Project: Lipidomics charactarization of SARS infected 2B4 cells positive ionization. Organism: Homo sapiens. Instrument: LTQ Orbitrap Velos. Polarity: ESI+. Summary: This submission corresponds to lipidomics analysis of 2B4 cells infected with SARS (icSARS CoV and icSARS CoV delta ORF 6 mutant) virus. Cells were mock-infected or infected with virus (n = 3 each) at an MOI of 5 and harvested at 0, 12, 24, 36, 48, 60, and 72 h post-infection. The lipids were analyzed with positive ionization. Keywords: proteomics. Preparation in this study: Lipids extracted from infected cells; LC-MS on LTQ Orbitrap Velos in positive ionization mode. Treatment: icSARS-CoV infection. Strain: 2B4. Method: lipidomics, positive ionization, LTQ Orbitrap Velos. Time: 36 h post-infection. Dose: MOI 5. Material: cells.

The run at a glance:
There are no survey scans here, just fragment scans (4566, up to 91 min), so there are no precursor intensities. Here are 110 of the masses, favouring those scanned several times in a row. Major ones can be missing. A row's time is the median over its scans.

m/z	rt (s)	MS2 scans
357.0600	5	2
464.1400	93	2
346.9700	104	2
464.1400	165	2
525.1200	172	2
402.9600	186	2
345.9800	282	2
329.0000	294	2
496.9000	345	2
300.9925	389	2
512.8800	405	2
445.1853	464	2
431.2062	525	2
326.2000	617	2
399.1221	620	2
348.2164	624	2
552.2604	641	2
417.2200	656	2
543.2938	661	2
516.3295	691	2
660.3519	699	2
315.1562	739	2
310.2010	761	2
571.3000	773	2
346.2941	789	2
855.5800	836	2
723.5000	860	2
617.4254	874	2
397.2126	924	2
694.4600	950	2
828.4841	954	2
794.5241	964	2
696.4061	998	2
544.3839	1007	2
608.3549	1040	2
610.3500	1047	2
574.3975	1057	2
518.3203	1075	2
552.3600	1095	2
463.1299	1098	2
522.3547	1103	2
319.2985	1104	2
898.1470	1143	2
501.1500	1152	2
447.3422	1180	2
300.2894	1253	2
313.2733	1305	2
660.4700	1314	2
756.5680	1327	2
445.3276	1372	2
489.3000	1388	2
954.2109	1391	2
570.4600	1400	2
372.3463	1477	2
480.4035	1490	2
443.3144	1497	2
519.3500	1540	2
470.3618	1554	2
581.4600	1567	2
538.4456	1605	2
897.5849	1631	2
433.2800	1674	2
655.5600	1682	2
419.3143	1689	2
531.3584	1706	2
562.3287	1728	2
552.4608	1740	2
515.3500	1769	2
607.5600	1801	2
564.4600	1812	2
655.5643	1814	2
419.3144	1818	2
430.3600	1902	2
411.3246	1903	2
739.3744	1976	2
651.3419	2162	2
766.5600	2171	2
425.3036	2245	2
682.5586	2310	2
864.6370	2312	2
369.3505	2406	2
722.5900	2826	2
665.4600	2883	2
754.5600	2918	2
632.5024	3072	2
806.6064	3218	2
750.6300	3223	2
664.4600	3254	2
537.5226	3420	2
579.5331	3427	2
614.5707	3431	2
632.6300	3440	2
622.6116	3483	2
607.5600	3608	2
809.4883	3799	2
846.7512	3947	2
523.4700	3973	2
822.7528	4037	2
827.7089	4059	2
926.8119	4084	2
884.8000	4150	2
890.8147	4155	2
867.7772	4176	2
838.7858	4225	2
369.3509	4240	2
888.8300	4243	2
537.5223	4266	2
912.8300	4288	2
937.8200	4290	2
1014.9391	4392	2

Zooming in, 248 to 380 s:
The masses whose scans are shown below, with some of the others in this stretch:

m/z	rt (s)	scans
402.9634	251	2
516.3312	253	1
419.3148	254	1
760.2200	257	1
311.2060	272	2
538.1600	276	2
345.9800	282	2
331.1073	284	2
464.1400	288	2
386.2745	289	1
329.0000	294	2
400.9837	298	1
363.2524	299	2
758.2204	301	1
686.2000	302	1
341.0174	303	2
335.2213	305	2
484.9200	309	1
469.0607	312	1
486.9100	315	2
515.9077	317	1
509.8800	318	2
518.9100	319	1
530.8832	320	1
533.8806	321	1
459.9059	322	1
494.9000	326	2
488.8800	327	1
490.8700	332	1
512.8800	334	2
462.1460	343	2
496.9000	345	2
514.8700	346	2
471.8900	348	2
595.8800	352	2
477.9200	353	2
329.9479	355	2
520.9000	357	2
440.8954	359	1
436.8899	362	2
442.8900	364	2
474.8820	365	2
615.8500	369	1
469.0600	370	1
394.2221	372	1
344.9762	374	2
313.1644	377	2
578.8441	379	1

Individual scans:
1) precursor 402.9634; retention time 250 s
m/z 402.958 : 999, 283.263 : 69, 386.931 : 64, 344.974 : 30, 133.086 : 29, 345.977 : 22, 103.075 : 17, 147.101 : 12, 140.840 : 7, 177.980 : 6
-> Likely inorganic or metal-containing ion. Estimated probability 0.80.

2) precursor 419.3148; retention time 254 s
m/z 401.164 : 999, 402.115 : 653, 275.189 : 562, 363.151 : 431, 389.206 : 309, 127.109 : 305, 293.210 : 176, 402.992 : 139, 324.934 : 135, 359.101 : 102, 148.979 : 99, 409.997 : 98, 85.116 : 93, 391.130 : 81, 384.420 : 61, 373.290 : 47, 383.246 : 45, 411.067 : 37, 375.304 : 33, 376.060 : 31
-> Best ion formula, uncertain: C26H43O4+. Some main peaks are unassigned, so the spectrum may be mixed.

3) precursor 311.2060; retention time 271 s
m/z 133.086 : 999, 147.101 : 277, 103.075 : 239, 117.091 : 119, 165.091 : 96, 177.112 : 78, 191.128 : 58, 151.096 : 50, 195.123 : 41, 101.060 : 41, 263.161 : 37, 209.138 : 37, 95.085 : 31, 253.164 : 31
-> Ion C14H31O7+, likely [M+H]+ of C14H30O7; structure open. Estimated probability 0.88. Class: Organooxygen compounds.
Chance of each structure for C14H30O7 [M+H]+: COCCOCCOCCOCCOCCOCCOC 0.24 | OCCCOCCOCCOCCOCCOCCCO 0.06 | CC(O)COC(C)COCCOCCOCCOCCO (in silico) 0.03 | CC(O)COCCOCCOCCOCCOCC(C)O (in silico) 0.03 | other 0.64
Peaks: 101.060 C5H9O2+ | 103.075 C5H11O2+ | 117.091 C6H13O2+ | 133.086 C6H13O3+ | 147.101 C7H15O3+ | 151.096 C6H15O4+ | 165.091 C10H13O2+ | 177.112 C8H17O4+ | 191.128 C9H19O4+ | 195.123 C8H19O5+

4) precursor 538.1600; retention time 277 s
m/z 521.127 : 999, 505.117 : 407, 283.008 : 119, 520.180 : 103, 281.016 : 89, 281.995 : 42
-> Formula only (level 4): ion C28H21FN7O4+; adduct uncertain.
Peaks: 505.117 C28H16FN5O4+•

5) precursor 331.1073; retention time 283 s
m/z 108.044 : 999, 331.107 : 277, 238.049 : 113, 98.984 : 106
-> Ion C20H15N2O3+, likely [M+H]+ of C20H14N2O3; structure open. Estimated probability 0.92.
Peaks: 108.044 C6H6NO+ | 238.049 C14H8NO3+ (loss of C6H7N) | 331.107 precursor

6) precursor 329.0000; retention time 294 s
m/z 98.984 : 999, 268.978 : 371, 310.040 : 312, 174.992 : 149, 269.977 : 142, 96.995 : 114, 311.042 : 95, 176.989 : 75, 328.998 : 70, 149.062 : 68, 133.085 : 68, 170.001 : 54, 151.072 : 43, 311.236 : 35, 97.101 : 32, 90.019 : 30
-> Best ion formula, uncertain: C10H14KN2O4S2+. Estimated probability 0.50.
Chance of each structure for C10H14N2O4S2 [M+K]+: sultiame, NS(=O)(=O)c1ccc(N2CCCCS2(=O)=O)cc1 0.42 | other 0.58
Peaks: 96.995 CH5O3S+ | 98.984 C2H4KO2+ | 133.085 C6H13O3+ | 149.062 C6H13O2S+ | 151.072 C4H11N2O4+ | 269.977 C9H11KO3S2+•

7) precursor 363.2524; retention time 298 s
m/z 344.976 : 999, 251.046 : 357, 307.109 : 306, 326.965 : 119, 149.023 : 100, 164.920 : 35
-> Best ion formula, uncertain: C22H35O4+. Some main peaks are unassigned, so the spectrum may be mixed.

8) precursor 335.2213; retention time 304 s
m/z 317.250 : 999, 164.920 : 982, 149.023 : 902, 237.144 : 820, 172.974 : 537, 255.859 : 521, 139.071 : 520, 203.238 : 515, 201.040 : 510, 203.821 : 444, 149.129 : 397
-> Best ion formula, uncertain: C20H31O4+. This scan alone may not settle the call.

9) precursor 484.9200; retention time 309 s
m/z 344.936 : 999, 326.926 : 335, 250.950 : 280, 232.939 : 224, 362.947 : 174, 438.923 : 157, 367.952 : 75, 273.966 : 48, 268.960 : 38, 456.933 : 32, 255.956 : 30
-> Likely inorganic or metal-containing ion. Estimated probability 0.80.

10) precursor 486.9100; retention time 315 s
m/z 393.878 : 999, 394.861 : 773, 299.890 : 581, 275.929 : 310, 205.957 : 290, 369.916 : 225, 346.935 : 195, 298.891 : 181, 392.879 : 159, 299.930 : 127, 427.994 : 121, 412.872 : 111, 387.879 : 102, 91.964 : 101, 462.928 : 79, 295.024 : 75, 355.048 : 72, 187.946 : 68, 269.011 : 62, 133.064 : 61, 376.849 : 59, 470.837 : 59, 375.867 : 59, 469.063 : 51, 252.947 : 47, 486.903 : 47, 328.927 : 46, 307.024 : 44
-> Likely inorganic or metal-containing ion. Estimated probability 0.65.

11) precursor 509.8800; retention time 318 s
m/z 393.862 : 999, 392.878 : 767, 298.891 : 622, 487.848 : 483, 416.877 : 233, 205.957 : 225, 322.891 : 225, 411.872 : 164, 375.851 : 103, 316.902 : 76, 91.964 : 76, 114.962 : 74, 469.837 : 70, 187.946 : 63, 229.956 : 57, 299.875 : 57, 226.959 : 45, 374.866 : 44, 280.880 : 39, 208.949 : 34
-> Likely inorganic or metal-containing ion. Estimated probability 0.80.

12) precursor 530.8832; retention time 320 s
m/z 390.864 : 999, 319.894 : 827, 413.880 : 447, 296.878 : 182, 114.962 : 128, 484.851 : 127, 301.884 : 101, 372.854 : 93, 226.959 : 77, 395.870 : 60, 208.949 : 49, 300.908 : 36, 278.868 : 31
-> Likely inorganic or metal-containing ion. Estimated probability 0.80.

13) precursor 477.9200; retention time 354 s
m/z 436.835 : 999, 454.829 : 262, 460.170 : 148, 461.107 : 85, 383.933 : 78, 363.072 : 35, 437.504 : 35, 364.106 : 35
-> Likely inorganic or metal-containing ion. This scan alone may not settle the call. Estimated probability 0.78.

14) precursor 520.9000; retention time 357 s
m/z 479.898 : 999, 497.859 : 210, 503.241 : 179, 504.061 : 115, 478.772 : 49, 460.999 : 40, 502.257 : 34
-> Likely inorganic or metal-containing ion. This scan alone may not settle the call. Estimated probability 0.73.

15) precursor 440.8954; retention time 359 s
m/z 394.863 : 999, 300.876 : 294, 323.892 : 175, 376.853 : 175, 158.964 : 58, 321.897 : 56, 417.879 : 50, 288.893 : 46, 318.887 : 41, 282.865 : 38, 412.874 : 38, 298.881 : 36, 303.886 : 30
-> Likely inorganic or metal-containing ion. Estimated probability 0.80.

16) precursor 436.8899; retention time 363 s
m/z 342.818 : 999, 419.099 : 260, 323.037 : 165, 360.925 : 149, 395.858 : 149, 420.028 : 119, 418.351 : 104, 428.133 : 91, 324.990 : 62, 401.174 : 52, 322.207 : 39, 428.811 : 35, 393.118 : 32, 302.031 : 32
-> Likely inorganic or metal-containing ion. This scan alone may not settle the call. Estimated probability 0.78.

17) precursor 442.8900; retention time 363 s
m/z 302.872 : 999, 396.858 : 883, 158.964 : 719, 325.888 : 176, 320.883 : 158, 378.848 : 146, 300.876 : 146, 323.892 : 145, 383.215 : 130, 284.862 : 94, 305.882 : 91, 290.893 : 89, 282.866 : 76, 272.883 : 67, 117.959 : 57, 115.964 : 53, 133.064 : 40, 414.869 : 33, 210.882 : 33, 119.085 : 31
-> Likely inorganic or metal-containing ion. Estimated probability 0.80.

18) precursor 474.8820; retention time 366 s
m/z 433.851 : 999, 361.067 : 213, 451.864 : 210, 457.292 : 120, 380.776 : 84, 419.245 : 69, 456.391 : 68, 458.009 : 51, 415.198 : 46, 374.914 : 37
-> Likely inorganic or metal-containing ion. This scan alone may not settle the call. Estimated probability 0.78.

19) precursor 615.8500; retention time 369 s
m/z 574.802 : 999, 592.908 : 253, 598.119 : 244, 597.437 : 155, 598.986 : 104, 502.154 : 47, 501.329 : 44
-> Likely inorganic or metal-containing ion. This scan alone may not settle the call. Estimated probability 0.78.

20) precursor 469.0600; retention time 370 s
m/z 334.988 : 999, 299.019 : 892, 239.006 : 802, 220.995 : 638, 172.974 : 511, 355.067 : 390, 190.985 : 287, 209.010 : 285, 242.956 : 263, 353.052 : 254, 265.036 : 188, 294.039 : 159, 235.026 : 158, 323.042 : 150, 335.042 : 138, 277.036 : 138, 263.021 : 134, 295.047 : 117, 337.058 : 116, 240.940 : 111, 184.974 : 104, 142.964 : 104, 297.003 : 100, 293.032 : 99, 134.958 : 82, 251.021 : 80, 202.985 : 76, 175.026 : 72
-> Likely metal adduct ion. Estimated probability 0.51.

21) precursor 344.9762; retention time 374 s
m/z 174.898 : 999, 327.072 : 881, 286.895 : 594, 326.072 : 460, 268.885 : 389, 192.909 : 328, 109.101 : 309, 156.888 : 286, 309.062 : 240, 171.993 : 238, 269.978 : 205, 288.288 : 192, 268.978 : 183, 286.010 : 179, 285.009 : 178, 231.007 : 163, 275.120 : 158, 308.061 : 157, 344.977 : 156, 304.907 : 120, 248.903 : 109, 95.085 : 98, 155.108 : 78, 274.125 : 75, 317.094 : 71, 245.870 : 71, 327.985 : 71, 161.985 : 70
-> Small ions: 109.101 C8H13+, 95.085 C7H11+. Formula: undetermined. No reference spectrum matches.

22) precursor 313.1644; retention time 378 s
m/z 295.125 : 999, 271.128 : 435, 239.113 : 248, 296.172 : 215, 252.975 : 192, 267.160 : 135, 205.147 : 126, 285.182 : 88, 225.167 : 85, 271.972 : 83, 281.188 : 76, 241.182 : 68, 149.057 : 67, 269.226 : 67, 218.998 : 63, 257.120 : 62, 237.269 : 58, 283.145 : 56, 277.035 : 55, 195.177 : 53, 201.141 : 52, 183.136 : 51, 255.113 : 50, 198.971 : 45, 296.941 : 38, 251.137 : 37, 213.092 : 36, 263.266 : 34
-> Best ion formula, uncertain: C16H25O6+. This scan alone may not settle the call. Some main peaks are unassigned, so the spectrum may be mixed.

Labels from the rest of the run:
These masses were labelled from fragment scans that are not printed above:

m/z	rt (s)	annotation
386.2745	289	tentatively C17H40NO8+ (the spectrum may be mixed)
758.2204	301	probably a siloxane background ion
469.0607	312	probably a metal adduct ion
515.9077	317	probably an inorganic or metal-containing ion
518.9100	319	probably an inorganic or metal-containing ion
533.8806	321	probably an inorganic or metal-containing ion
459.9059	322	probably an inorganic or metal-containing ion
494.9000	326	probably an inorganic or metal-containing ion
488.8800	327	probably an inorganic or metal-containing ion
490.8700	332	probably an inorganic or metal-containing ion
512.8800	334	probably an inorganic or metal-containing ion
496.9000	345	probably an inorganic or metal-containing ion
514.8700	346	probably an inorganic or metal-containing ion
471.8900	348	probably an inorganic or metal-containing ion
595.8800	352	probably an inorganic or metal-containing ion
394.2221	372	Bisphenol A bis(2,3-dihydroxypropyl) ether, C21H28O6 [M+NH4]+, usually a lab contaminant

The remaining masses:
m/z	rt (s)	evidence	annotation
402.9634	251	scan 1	probably an inorganic or metal-containing ion
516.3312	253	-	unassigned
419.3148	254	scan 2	tentatively C26H43O4+ (the spectrum may be mixed)
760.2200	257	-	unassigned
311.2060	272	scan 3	probably C14H30O7 [M+H]+
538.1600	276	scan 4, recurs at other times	C28H21FN7O4+ (perhaps background, or a peak's tail)
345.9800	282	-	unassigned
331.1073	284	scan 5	probably C20H14N2O3 [M+H]+
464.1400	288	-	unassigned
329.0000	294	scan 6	tentatively C10H14KN2O4S2+
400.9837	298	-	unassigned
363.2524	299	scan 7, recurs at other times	tentatively C22H35O4+ (the spectrum may be mixed) (perhaps background, or a peak's tail)
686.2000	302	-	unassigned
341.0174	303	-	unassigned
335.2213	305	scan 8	tentatively C20H31O4+
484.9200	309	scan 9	probably an inorganic or metal-containing ion
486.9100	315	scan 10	probably an inorganic or metal-containing ion
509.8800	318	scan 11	probably an inorganic or metal-containing ion
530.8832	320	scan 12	probably an inorganic or metal-containing ion
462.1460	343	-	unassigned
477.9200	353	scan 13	probably an inorganic or metal-containing ion
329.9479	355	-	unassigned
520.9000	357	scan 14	probably an inorganic or metal-containing ion
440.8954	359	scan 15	probably an inorganic or metal-containing ion
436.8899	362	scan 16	probably an inorganic or metal-containing ion
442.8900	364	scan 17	probably an inorganic or metal-containing ion
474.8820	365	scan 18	probably an inorganic or metal-containing ion
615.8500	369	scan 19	probably an inorganic or metal-containing ion
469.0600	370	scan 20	probably a metal adduct ion
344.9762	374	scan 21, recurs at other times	unassigned (perhaps background, or a peak's tail)
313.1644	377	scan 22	tentatively C16H25O6+ (the spectrum may be mixed)
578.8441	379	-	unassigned